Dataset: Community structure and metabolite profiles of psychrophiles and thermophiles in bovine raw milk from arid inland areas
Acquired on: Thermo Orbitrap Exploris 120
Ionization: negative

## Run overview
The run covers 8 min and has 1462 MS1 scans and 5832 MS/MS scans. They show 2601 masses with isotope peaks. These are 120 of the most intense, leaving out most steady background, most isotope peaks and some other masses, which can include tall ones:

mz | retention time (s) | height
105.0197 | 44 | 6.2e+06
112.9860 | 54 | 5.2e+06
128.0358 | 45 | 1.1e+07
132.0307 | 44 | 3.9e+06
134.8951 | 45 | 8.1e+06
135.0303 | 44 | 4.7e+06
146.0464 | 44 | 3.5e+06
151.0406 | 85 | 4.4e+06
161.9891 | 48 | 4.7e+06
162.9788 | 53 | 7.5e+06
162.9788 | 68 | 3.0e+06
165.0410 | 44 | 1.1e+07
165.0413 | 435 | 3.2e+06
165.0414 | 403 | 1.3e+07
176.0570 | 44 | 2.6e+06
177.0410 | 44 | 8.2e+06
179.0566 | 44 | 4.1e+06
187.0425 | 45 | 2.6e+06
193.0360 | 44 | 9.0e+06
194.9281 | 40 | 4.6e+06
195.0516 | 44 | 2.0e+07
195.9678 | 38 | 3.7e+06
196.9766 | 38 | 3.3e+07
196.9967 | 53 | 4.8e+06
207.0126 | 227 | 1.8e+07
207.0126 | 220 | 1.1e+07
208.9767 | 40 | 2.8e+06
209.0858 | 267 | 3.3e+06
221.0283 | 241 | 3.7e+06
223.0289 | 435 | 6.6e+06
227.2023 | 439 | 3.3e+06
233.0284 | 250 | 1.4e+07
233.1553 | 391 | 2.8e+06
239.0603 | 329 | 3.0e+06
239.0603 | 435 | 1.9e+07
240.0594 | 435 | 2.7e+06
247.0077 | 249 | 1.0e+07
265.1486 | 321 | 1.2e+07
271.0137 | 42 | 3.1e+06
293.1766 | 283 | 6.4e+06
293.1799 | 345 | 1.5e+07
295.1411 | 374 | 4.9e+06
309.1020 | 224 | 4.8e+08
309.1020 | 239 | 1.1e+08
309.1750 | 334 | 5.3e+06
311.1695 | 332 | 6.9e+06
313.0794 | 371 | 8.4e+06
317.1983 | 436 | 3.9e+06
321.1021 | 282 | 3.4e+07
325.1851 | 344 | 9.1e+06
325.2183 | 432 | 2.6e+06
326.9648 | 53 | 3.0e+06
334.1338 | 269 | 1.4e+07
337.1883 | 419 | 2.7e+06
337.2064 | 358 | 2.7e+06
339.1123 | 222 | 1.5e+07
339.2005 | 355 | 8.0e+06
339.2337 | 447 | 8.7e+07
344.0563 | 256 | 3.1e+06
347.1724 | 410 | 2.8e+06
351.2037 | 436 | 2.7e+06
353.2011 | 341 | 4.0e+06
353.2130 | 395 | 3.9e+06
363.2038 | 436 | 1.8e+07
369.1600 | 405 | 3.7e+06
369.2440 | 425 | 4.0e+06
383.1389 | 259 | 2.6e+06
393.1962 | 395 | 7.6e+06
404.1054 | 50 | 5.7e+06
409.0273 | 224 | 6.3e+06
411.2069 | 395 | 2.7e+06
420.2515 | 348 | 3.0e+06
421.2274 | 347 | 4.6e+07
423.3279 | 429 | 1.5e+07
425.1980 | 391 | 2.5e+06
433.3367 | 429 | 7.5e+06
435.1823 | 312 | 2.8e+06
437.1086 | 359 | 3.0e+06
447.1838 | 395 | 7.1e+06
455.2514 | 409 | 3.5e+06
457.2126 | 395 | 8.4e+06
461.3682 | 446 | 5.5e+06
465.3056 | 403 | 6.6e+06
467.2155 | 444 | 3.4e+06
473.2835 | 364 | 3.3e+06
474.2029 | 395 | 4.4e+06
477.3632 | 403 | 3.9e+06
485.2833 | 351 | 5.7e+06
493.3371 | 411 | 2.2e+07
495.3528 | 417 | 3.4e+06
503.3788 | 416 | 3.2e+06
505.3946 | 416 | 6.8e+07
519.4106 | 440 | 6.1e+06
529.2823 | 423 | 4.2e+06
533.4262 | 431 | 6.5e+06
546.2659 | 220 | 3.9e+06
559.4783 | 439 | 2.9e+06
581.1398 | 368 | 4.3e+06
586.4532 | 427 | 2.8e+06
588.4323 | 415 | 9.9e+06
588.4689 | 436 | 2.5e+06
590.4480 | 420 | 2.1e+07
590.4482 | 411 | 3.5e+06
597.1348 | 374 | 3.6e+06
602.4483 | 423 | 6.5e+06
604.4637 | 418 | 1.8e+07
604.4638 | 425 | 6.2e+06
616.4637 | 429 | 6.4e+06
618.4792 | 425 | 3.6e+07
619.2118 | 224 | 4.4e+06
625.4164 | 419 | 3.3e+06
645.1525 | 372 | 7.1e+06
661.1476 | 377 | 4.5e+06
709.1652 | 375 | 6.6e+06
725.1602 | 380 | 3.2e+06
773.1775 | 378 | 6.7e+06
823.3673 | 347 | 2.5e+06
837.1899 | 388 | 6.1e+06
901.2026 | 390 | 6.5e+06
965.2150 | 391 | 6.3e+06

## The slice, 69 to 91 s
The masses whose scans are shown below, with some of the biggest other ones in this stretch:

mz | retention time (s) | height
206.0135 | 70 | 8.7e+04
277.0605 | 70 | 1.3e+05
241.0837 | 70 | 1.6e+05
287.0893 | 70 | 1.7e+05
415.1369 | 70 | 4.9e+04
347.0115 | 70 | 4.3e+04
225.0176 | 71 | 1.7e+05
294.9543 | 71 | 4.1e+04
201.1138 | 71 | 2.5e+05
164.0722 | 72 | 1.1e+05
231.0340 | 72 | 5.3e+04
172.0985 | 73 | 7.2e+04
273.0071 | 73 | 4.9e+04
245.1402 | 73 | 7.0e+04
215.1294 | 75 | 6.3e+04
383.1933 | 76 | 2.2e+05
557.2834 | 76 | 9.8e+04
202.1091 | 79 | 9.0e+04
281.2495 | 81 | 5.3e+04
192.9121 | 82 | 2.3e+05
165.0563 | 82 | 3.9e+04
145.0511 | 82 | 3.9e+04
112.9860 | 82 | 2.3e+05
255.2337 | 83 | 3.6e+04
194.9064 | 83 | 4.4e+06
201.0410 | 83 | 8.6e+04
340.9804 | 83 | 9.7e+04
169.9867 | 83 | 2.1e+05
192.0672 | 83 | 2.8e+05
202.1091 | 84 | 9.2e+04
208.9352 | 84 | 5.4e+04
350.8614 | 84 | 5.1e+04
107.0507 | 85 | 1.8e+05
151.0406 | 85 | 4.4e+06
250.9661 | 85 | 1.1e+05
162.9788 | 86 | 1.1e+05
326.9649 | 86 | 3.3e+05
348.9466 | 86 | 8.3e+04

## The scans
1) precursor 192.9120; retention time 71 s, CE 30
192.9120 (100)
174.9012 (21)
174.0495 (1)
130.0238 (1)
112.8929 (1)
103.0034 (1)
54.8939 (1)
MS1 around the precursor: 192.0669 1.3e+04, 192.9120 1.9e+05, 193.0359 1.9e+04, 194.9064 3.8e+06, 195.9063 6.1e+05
Reads as inorganic or metal-containing ion. This scan alone may not settle the call. Confidence 0.78.

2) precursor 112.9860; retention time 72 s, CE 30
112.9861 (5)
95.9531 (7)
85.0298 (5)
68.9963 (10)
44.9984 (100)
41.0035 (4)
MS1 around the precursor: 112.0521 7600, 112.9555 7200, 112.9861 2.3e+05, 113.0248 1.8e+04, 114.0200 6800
Ion formula probably C2F3O2-. Much of the strong signal is not assigned to this ion.

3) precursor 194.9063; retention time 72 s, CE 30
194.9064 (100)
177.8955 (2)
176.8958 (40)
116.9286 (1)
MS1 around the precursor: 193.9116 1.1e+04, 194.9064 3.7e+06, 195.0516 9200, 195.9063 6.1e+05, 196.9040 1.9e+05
Reads as inorganic or metal-containing ion. Confidence 0.80.

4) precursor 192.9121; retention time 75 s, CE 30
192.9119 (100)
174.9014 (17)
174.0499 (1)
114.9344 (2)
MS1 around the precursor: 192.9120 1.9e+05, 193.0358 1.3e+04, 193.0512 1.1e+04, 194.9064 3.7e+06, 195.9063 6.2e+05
Reads as inorganic or metal-containing ion. Confidence 0.80.

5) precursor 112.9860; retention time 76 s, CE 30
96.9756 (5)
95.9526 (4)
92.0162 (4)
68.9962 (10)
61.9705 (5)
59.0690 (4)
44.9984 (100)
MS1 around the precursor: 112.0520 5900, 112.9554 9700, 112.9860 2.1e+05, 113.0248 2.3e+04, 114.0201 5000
Ion formula probably C2F3O2-. Much of the strong signal is not assigned to this ion.

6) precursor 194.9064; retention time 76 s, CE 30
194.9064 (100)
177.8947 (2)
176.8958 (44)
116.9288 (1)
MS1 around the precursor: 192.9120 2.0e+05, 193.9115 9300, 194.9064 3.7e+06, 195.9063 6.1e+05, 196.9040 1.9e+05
Reads as inorganic or metal-containing ion. Confidence 0.80.

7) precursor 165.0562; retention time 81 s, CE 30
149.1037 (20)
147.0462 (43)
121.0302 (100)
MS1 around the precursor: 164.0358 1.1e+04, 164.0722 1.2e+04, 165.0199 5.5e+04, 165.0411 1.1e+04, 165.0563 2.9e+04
The ion is C9H9O3-. Confidence 1.00.

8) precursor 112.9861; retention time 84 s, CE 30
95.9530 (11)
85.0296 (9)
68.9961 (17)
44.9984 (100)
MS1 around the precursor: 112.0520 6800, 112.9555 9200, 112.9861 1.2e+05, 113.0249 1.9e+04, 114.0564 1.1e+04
The ion is C2F3O2-. Much of the strong signal is not assigned to this ion.

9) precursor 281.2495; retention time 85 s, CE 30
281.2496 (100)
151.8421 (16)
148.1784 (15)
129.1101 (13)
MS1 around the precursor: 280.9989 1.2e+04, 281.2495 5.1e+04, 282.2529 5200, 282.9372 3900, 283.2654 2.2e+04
The ion is C18H33O2-.

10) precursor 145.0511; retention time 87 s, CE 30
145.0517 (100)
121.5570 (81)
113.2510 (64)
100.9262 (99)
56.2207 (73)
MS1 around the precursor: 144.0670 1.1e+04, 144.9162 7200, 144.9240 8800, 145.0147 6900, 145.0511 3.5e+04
The ion is C6H9O4-. This scan alone may not settle the call. Much of the strong signal is not assigned to this ion.

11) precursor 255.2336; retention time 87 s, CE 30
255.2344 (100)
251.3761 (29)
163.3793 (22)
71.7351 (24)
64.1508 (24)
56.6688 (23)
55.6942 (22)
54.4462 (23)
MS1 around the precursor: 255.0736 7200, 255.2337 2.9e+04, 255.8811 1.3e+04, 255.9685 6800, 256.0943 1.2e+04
Ion formula probably C16H31O2-. This scan alone may not settle the call. Much of the strong signal is not assigned to this ion.

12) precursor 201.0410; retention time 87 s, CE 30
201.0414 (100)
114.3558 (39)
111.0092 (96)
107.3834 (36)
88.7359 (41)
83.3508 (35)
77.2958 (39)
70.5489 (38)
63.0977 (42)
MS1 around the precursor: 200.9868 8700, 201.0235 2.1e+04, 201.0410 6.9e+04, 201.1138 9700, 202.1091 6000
The ion is C8H9O6-. This scan alone may not settle the call. Much of the strong signal is not assigned to this ion.

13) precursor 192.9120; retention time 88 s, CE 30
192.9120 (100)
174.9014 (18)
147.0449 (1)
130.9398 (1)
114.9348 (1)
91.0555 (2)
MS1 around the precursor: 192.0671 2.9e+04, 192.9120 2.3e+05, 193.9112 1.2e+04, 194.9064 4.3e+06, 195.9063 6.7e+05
Reads as inorganic or metal-containing ion. Confidence 0.80.

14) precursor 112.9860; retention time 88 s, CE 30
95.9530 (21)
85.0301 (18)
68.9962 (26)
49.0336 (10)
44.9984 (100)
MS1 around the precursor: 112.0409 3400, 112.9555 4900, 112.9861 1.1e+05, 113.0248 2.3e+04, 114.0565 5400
The ion is C2F3O2-. Much of the strong signal is not assigned to this ion.

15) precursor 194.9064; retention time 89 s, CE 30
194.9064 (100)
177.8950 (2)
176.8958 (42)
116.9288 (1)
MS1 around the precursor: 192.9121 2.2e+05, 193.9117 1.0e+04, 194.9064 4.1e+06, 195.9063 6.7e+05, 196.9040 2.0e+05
Reads as inorganic or metal-containing ion. Confidence 0.80.

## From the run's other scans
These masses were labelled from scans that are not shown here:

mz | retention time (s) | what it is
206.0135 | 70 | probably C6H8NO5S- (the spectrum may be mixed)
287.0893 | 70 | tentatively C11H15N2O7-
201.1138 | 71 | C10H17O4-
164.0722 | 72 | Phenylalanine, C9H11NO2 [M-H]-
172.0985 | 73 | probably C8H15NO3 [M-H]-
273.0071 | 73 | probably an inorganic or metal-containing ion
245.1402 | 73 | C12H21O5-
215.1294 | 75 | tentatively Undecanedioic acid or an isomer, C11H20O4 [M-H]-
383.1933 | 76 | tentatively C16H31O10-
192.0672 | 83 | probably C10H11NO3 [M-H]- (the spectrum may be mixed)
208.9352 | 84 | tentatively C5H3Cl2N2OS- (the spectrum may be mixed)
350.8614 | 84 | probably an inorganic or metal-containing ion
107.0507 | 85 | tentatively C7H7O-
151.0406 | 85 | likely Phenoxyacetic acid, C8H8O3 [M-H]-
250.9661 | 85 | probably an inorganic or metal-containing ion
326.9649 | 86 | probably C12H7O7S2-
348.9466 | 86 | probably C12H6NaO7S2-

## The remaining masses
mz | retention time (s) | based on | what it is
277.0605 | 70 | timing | probably [M+Cl]- of the molecule that gives 287.0893 (tentatively C10H14N2O5)
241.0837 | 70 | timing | probably [M-H]- of the molecule that gives 287.0893 (tentatively C10H14N2O5)
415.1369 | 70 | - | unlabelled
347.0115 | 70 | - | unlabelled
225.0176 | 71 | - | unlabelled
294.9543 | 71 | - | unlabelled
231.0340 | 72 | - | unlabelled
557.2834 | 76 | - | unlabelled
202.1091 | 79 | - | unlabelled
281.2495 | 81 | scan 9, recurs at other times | probably C18H33O2- (perhaps background, or a peak's tail)
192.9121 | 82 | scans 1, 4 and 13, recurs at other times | probably an inorganic or metal-containing ion (perhaps background, or a peak's tail)
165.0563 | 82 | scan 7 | C9H9O3-
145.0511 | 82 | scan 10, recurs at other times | probably C6H9O4- (the spectrum may be mixed) (perhaps background, or a peak's tail)
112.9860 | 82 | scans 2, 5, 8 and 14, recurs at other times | tentatively C2F3O2- (the spectrum may be mixed) (perhaps background, or a peak's tail)
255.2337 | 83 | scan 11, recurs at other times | tentatively C16H31O2- (the spectrum may be mixed) (perhaps background, or a peak's tail)
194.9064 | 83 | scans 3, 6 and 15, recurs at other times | probably an inorganic or metal-containing ion (perhaps background, or a peak's tail)
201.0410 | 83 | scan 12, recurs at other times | probably C8H9O6- (the spectrum may be mixed) (perhaps background, or a peak's tail)
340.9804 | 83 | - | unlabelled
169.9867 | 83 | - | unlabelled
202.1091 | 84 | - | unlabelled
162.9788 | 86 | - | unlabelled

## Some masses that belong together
- At 70 s, 3 masses probably come from one molecule, C10H14N2O5: 287.0893 [M+HCOO]-, 241.0837 [M-H]- and 277.0605 [M+Cl]-.